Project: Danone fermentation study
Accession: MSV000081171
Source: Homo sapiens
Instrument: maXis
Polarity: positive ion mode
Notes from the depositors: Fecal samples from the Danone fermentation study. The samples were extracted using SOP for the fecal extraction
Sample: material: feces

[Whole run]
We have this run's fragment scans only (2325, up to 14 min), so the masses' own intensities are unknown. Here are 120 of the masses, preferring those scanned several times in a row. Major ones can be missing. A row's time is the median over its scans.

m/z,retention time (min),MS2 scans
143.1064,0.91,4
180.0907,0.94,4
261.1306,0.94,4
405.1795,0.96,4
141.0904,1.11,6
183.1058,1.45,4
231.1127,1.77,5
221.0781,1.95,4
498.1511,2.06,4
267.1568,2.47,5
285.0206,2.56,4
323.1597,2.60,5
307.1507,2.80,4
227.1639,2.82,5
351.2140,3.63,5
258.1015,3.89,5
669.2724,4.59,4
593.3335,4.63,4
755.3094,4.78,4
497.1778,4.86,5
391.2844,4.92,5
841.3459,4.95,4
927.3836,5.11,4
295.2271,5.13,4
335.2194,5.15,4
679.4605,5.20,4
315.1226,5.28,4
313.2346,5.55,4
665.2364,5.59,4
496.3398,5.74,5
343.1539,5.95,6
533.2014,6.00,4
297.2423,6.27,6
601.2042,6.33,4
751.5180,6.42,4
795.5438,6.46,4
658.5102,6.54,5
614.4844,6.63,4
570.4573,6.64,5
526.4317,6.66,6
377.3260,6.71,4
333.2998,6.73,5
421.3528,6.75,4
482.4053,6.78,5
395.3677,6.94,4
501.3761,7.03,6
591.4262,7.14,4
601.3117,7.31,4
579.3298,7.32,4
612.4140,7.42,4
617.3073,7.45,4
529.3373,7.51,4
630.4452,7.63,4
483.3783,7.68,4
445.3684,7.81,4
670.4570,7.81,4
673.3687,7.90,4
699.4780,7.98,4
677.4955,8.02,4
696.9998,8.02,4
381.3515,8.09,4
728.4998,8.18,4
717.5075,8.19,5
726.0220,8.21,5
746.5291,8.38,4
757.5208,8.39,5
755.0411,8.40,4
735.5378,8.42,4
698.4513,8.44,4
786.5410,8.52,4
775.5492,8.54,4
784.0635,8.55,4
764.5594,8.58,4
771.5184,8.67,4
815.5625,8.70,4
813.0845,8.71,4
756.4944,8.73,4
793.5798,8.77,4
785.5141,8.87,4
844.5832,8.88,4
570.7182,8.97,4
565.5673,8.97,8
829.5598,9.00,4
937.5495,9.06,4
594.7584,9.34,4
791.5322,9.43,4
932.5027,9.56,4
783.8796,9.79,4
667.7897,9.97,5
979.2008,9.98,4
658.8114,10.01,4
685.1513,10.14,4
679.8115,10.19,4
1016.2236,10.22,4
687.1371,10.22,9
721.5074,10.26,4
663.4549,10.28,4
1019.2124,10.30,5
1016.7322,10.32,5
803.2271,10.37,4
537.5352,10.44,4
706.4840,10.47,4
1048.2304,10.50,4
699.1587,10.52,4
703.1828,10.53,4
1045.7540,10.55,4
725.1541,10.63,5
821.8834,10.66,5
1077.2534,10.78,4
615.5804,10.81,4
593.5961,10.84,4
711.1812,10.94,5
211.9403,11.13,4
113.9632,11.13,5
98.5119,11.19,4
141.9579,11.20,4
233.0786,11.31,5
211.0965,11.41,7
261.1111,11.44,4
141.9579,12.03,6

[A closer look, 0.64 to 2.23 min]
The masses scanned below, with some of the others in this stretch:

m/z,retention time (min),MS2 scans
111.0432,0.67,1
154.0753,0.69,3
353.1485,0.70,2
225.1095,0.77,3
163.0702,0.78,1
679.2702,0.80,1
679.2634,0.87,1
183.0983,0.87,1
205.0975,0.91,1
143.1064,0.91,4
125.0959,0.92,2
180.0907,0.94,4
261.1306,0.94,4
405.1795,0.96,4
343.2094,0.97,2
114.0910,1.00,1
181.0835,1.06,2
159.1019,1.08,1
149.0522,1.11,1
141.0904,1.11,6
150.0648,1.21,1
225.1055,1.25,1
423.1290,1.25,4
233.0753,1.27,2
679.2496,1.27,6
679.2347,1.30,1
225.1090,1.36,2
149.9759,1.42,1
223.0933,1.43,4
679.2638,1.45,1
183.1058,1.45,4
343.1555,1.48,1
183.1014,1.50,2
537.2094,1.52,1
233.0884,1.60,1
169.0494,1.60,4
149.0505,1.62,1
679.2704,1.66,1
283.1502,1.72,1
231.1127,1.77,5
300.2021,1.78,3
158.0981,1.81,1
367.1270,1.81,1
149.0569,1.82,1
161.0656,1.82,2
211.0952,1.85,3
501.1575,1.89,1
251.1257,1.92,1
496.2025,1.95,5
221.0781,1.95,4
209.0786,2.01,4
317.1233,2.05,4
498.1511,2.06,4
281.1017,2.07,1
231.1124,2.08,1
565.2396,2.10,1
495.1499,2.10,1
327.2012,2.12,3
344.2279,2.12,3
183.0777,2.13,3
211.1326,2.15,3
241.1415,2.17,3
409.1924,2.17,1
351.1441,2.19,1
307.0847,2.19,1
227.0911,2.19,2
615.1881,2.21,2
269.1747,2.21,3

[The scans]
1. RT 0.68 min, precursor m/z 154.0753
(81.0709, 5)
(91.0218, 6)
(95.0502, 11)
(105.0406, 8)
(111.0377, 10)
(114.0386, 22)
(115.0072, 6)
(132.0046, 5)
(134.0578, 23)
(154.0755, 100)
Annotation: No formula scored well. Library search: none.

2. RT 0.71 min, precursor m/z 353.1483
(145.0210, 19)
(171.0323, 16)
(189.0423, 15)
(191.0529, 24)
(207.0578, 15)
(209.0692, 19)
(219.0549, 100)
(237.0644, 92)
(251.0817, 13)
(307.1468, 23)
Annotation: C20H21N2O4+; most likely C20H20N2O4 as [M+H]+. No structure assigned. This scan alone may not settle the call. (p = 0.74).
Peak formulas, by exact mass: 189.0423 C10H7NO3+•; 237.0644 C14H9N2O2+; 251.0817 C15H11N2O2+
Possible structures for C20H20N2O4 [M+H]+ (probability): 0.11 CCOC(=O)CC1CC(C(=O)OCC)=C(c2ccccc2)C1(C#N)C#N; 0.89 something else

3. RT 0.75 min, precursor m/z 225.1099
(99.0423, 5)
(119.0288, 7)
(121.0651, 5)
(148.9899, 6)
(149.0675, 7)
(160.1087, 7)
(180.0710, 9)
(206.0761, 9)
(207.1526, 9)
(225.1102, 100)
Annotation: Best ion formula, uncertain: C10H18NaO4+. The call may need more than this one scan.

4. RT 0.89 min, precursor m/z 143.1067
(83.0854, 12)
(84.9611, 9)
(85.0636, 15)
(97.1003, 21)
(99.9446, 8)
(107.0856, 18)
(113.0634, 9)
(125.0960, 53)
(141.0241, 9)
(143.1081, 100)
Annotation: Mass differences fit H2O to 125.0960, 2 H2O to 107.0856, CH2O2 to 97.1003, C2H4O2 to 83.0854. Tentative formulas, best first: C8H15O2+ 0.88. If right, neutral C8H14O2, [M+H]+. Assuming C8H15O2+: fragments: 125.0960 C8H13O+, 107.0856 C8H11+, 97.1003 C7H13+, 83.0854 C6H11+. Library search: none.

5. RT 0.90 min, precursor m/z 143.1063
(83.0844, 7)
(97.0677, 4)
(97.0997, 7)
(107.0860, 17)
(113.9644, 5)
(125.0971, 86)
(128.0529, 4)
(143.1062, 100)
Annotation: Composition C8H15O2+; not identified further. This scan alone may not settle the call.

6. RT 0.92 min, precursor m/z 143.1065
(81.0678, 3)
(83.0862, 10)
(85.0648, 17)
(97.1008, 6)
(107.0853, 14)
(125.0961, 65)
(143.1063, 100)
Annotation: C8H15O2+; most likely C8H14O2 as [M+H]+. No structure assigned. (p = 0.78).
Peak formulas, by exact mass: 83.0862 C6H11+ (loss of C2H4O2); 85.0648 C5H9O+ (loss of C3H6O); 97.1008 C7H13+ (loss of CH2O2); 107.0853 C8H11+ (loss of 2 H2O); 125.0961 C8H13O+ (loss of H2O); 143.1063 C8H15O2+ (precursor)

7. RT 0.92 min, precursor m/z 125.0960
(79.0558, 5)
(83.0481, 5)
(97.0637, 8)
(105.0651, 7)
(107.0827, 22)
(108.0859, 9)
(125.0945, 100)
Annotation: Composition C8H13O+; not identified further. This scan alone may not settle the call.

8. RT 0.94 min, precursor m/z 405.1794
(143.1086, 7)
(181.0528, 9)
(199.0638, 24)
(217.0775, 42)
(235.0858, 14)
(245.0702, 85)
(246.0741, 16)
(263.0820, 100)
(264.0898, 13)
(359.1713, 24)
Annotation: Best ion formula, uncertain: C24H25N2O4+. This scan alone may not settle the call. (p = 0.69).
Peak formulas, by exact mass: 235.0858 C15H11N2O+; 245.0702 C16H9N2O+; 263.0820 C16H11N2O2+; 264.0898 C16H12N2O2+•

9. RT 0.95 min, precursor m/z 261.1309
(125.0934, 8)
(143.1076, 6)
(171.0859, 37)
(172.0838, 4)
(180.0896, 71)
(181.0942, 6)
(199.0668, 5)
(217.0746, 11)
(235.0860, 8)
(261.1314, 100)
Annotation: Best ion formula, uncertain: C10H22NaO6+. Another ion of the same compound would help confirm this.

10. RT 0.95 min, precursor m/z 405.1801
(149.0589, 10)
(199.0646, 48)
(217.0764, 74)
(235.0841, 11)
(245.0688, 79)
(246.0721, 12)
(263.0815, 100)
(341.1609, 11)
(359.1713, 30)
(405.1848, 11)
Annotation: Best ion formula, uncertain: C24H25N2O4+. This scan alone may not settle the call. (p = 0.72).
Peak formulas, by exact mass: 149.0589 C9H9O2+; 217.0764 C15H9N2+; 235.0841 C12H13NO4+•; 245.0688 C13H11NO4+•; 263.0815 C16H11N2O2+; 341.1609 C20H23NO4+•; 405.1848 C24H25N2O4+ (precursor)

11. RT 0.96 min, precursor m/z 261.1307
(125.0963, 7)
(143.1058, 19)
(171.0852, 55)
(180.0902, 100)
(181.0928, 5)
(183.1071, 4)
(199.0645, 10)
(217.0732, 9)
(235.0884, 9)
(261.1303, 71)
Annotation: Best ion formula, uncertain: C10H22NaO6+. Another ion of the same compound would help confirm this.

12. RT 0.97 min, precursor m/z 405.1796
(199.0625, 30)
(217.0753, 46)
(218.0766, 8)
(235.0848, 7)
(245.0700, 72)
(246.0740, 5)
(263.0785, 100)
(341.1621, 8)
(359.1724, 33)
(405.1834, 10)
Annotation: Best ion formula, uncertain: C24H25N2O4+. This scan alone may not settle the call. (p = 0.70).
Peak formulas, by exact mass: 199.0625 C12H9NO2+•; 217.0753 C15H9N2+; 245.0700 C16H9N2O+; 405.1834 C24H25N2O4+ (precursor)

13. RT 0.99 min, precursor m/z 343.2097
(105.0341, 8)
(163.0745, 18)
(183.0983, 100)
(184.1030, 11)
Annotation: Composition C16H32NaO6+; not identified further. (p = 0.97).
Peak formulas, by exact mass: 105.0341 C7H5O+; 163.0745 C10H11O2+; 183.0983 C8H16NaO3+

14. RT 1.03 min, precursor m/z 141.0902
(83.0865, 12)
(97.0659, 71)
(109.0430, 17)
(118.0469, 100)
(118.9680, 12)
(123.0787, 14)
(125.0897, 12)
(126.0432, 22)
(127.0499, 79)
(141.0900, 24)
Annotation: Composition C8H13O2+; not identified further. This scan alone may not settle the call. Some main peaks are unassigned, so the spectrum may be mixed.

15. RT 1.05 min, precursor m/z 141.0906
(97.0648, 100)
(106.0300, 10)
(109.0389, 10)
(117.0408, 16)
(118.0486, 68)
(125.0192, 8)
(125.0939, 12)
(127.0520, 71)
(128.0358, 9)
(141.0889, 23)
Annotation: Composition C8H13O2+; not identified further. This scan alone may not settle the call. Some main peaks are unassigned, so the spectrum may be mixed.

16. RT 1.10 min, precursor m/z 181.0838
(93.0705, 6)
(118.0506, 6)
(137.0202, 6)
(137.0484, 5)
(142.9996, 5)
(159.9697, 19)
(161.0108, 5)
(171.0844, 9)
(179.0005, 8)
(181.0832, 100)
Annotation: Likely inorganic or metal-containing ion. This scan alone may not settle the call. (p = 0.78)

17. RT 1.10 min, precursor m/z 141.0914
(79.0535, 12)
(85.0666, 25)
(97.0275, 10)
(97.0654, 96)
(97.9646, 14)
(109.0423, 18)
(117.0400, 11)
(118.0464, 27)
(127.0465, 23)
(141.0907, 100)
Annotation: Best ion formula, uncertain: C8H13O2+.

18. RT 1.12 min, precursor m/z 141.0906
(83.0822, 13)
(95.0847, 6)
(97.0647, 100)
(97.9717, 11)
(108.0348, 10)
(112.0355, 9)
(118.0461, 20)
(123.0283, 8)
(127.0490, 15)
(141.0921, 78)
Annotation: Composition C8H13O2+; not identified further. This scan alone may not settle the call. (p = 0.97).
Peak formulas, by exact mass: 95.0847 C7H11+ (loss of CH2O2); 97.0647 C6H9O+ (loss of C2H4O); 141.0921 C8H13O2+ (precursor)

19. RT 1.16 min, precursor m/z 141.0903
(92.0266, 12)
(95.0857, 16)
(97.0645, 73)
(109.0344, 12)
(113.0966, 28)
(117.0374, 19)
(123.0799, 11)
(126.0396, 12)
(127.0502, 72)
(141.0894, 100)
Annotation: Composition C8H13O2+; not identified further. This scan alone may not settle the call.

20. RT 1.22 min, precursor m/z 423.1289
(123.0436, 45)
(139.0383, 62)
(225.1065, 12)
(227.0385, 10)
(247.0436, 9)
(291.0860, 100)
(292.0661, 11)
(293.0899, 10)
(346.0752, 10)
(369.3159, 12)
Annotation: C20H23O10+; most likely C20H22O10 as [M+H]+. No structure assigned. (p = 0.84).
Peak formulas, by exact mass: 123.0436 C7H7O2+; 139.0383 C7H7O3+; 227.0385 C6H11O9+; 247.0436 C9H11O8+; 291.0860 C15H15O6+
Possible structures for C20H22O10 [M+H]+ (probability): 0.19 OCC1OC(Oc2cc(O)c3c(c2)OC(c2ccc(O)c(O)c2)C(O)C3)C(O)C1O; 0.15 Oc1ccc(C2Oc3cc(OC4OCC(O)C(O)C4O)cc(O)c3CC2O)cc1O; 0.06 OCC1OC(OC2Cc3c(O)cc(O)cc3OC2c2ccc(O)c(O)c2)C(O)C1O; 0.04 Oc1cc(O)c2c(c1)OC(c1ccc(O)c(O)c1)C(OC1OCC(O)C(O)C1O)C2; 0.56 something else

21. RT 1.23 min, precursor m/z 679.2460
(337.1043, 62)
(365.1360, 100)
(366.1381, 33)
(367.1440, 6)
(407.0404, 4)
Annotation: Best ion formula, uncertain: C35H35N8O5S+. This scan alone may not settle the call. (p = 0.64).
Possible structures for C35H34N8O5S [M+H]+ (probability): 0.09 [C-]#[N+]C(=Cc1cc2c(s1)-c1ccc(N(C)CCOC(=O)NCc3ccc(COc4nc(N)nc5nc[nH]c45)cc3)cc1C2(C)C)C(=O)OC; 0.04 COC(=O)C(C#N)=Cc1cc2c(s1)-c1ccc(N(C)CCOC(=O)NCc3ccc(COc4nc(N)nc5nc[nH]c45)cc3)cc1C2(C)C; 0.87 something else

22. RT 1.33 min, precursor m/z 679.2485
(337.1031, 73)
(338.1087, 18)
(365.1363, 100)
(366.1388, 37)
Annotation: Best ion formula, uncertain: C35H35N8O5S+. This scan alone may not settle the call. (p = 0.68).
Possible structures for C35H34N8O5S [M+H]+ (probability): 0.19 [C-]#[N+]C(=Cc1cc2c(s1)-c1ccc(N(C)CCOC(=O)NCc3ccc(COc4nc(N)nc5nc[nH]c45)cc3)cc1C2(C)C)C(=O)OC; 0.07 COC(=O)C(C#N)=Cc1cc2c(s1)-c1ccc(N(C)CCOC(=O)NCc3ccc(COc4nc(N)nc5nc[nH]c45)cc3)cc1C2(C)C; 0.74 something else

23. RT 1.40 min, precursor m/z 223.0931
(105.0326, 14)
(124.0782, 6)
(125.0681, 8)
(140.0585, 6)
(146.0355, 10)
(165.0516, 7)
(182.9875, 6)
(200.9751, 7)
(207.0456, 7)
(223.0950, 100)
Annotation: Best ion formula, uncertain: C10H16NaO4+. This scan alone may not settle the call.

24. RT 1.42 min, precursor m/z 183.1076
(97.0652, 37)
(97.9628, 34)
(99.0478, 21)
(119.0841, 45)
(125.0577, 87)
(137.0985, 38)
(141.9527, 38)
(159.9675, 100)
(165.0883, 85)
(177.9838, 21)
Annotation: No formula scored well. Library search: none.

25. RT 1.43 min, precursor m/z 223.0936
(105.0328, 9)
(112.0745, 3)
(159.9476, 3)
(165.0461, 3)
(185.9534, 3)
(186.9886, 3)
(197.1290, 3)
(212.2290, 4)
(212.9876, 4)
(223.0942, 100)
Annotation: Best ion formula, uncertain: C10H16NaO4+. This scan alone may not settle the call.

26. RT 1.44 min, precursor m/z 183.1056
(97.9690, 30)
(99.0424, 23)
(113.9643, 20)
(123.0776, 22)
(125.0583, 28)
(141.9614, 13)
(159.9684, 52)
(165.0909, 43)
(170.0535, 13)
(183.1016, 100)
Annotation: Likely inorganic or metal-containing ion. This scan alone may not settle the call. (p = 0.78)

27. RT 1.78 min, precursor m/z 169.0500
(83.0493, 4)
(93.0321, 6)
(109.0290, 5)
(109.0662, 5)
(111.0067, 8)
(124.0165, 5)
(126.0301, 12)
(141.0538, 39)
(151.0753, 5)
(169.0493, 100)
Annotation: C8H9O4+; most likely C8H8O4 as [M+H]+. No structure assigned. (p = 0.93).
Peak formulas, by exact mass: 83.0493 C5H7O+ (loss of C3H2O3); 109.0290 C6H5O2+ (loss of C2H4O2); 111.0067 C5H3O3+ (loss of C3H6O); 126.0301 C6H6O3+•; 141.0538 C7H9O3+ (loss of CO); 169.0493 C8H9O4+ (precursor)
Possible structures for C8H8O4 [M+H]+ (probability): 0.13 2,6-Dimethoxyquinone, COC1=CC(=O)C=C(OC)C1=O; 0.07 Citreopyrone C, COc1cc(=O)oc(C=O)c1C; 0.05 (2-hydroxy-4-methoxyphenyl) formate, COc1ccc(OC=O)c(O)c1; 0.75 something else

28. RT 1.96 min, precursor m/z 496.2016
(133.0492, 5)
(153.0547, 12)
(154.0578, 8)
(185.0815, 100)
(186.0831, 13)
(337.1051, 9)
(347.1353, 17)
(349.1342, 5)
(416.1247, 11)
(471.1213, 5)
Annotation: C20H34NO13+; most likely C20H30O13 as [M+NH4]+. No structure assigned. (p = 0.97).
Peak formulas, by exact mass: 133.0492 C5H9O4+; 153.0547 C8H9O3+; 185.0815 C9H13O4+; 347.1353 C18H21NO6+•; 349.1342 C11H25O12+

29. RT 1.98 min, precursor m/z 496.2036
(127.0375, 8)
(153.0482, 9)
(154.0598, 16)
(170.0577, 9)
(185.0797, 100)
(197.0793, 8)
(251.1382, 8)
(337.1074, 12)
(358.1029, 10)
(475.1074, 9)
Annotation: C20H34NO13+; most likely C20H30O13 as [M+NH4]+. No structure assigned. (p = 0.93).
Peak formulas, by exact mass: 185.0797 C9H13O4+

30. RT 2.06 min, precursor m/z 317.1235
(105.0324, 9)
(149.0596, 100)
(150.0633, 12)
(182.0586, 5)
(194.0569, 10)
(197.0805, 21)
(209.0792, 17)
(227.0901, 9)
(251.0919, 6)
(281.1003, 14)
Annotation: Composition C14H21O8+; not identified further. May be an in-source fragment. (p = 0.98).
Peak formulas, by exact mass: 105.0324 C7H5O+; 149.0596 C9H9O2+; 197.0805 C10H13O4+; 227.0901 C11H15O5+ (loss of C3H6O3); 251.0919 C13H15O5+; 281.1003 C14H17O6+ (loss of 2 H2O)

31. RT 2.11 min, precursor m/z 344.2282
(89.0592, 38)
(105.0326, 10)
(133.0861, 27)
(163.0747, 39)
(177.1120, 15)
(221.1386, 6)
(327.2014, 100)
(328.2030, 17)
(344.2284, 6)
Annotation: heptaethylene glycol, OCCOCCOCCOCCOCCOCCOCCO; C14H30O8, [M+NH4]+. No standard was run. (p = 0.92).
Peak formulas, by exact mass: 89.0592 C4H9O2+ (*CCOCCO); 105.0326 C7H5O+; 133.0861 C6H13O3+ (*CCOCCOCCO); 163.0747 C10H11O2+; 177.1120 C8H17O4+ (*CCOCCOCCOCCO); 327.2014 C14H31O8+ (loss of NH3); 344.2284 C14H34NO8+ (precursor)
Possible structures for C14H30O8 [M+NH4]+ (probability): 0.92 heptaethylene glycol, OCCOCCOCCOCCOCCOCCOCCO; 0.08 something else

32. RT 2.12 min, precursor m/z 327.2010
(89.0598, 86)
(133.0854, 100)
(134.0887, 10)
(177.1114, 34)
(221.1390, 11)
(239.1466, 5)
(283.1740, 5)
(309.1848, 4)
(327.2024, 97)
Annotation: Comes out with scan 31, and together they fit one molecule, C14H30O8, as [M+NH4]+ there and [M+H]+ here. heptaethylene glycol, OCCOCCOCCOCCOCCOCCOCCO; C14H30O8, [M+H]+. No standard was run. (p = 0.95). Likely class: Organooxygen compounds.
Peak formulas, by exact mass: 89.0598 C4H9O2+ (*CCOCCO); 133.0854 C6H13O3+ (*CCOCCOCCO); 177.1114 C8H17O4+ (*CCOCCOCCOCCO); 221.1390 C10H21O5+ (*CCOCCOCCOCCOCCO); 283.1740 C12H27O7+ (loss of C2H4O); 327.2024 C14H31O8+ (precursor)
Possible structures for C14H30O8 [M+H]+ (probability): 0.95 heptaethylene glycol, OCCOCCOCCOCCOCCOCCOCCO; 0.05 something else

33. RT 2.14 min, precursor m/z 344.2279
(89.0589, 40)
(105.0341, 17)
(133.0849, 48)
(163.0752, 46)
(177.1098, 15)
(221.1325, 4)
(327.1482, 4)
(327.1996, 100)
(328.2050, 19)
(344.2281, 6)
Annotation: heptaethylene glycol, OCCOCCOCCOCCOCCOCCOCCO; C14H30O8, [M+NH4]+. No standard was run. (p = 0.91).
Peak formulas, by exact mass: 89.0589 C4H9O2+ (*CCOCCO); 105.0341 C7H5O+; 133.0849 C6H13O3+ (*CCOCCOCCO); 163.0752 C10H11O2+; 327.1996 C14H31O8+ (loss of NH3); 344.2281 C14H34NO8+ (precursor)
Possible structures for C14H30O8 [M+NH4]+ (probability): 0.91 heptaethylene glycol, OCCOCCOCCOCCOCCOCCOCCO; 0.09 something else

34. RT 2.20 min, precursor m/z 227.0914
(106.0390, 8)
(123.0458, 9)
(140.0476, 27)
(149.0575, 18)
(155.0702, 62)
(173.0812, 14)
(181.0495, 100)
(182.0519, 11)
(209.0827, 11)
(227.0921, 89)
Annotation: C11H15O5+; most likely C11H14O5 as [M+H]+. No structure assigned. (p = 0.94). Likely class: Organooxygen compounds.
Peak formulas, by exact mass: 140.0476 C7H8O3+•; 155.0702 C8H11O3+ (loss of C3H4O2); 173.0812 C8H13O4+ (loss of C3H2O); 181.0495 C9H9O4+ (loss of C2H6O); 227.0921 C11H15O5+ (precursor)
Possible structures for C11H14O5 [M+H]+ (probability): 0.33 COc1cc(C(=O)CCO)cc(OC)c1O; 0.15 3-hydroxy-1-(2-hydroxy-4,5-dimethoxyphenyl)propan-1-one, COc1cc(O)c(C(=O)CCO)cc1OC; 0.06 3-hydroxy-1-(3-hydroxy-4,5-dimethoxyphenyl)propan-1-one, COc1cc(C(=O)CCO)cc(O)c1OC; 0.03 3-hydroxy-1-(2-hydroxy-4,6-dimethoxyphenyl)propan-1-one, COc1cc(O)c(C(=O)CCO)c(OC)c1; 0.43 something else

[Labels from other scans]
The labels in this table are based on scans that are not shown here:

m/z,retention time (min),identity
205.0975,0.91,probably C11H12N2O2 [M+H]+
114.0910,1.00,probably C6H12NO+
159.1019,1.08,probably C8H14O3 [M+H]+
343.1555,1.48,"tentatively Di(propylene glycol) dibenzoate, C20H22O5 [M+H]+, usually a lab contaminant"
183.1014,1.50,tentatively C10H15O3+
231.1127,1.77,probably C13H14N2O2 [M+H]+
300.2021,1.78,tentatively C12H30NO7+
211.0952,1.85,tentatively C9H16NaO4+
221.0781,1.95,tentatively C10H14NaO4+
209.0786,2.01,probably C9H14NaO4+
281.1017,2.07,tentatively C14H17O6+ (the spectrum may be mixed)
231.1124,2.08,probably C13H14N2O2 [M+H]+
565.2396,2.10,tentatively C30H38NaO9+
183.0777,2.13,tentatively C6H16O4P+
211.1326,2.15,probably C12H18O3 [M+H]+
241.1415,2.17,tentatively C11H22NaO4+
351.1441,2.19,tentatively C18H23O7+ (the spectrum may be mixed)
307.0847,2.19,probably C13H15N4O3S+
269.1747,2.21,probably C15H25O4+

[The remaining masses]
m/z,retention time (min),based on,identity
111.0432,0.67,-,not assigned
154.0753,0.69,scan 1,not assigned
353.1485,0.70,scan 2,probably C20H20N2O4 [M+H]+
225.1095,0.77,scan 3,tentatively C10H18NaO4+
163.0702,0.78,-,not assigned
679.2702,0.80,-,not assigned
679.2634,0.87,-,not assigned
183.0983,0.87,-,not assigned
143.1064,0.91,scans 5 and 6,probably C8H14O2 [M+H]+
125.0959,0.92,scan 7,probably C8H13O+
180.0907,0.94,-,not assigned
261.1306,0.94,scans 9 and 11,tentatively C10H22NaO6+
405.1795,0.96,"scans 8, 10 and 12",tentatively C24H25N2O4+
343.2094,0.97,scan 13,C16H32NaO6+
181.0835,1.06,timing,probably [M+Na]+ of the molecule that gives 159.1019 (C8H14O3)
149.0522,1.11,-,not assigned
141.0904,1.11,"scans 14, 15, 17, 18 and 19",probably C8H13O2+ (the spectrum may be mixed)
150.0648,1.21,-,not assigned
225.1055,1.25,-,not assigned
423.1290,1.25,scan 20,probably C20H22O10 [M+H]+
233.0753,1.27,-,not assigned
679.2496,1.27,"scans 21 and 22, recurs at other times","tentatively C35H35N8O5S+ (perhaps background, or a peak's tail)"
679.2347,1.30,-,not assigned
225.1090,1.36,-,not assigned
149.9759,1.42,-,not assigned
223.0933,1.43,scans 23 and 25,tentatively C10H16NaO4+
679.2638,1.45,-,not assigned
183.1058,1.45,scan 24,not assigned
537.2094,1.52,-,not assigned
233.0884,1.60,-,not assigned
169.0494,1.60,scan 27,probably C8H8O4 [M+H]+
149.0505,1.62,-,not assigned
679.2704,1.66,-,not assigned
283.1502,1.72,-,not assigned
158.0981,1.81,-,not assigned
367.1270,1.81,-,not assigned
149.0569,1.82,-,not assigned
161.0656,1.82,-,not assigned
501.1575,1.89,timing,probably [M+Na]+ of the molecule that gives 496.2025 (C20H30O13)
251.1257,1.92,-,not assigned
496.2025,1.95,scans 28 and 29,probably C20H30O13 [M+NH4]+
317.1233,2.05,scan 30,C14H21O8+
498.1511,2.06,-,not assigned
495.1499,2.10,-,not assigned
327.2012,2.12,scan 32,"heptaethylene glycol, C14H30O8 [M+H]+, usually a lab contaminant"
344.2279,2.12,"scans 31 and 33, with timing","probably [M+NH4]+ of the molecule that gives 327.2012 (heptaethylene glycol), usually a lab contaminant"
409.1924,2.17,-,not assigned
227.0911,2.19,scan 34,probably C11H14O5 [M+H]+
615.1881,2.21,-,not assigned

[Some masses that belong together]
- At 1.08 min, 2 masses probably come from one molecule, C8H14O3: 159.1019 [M+H]+ and 181.0835 [M+Na]+.
- At 1.95 min, 2 masses probably come from one molecule, C20H30O13: 496.2025 [M+NH4]+ and 501.1575 [M+Na]+.
- At 2.12 min, 2 masses probably come from one molecule, heptaethylene glycol (C14H30O8), usually a lab contaminant: 327.2012 [M+H]+ and 344.2279 [M+NH4]+.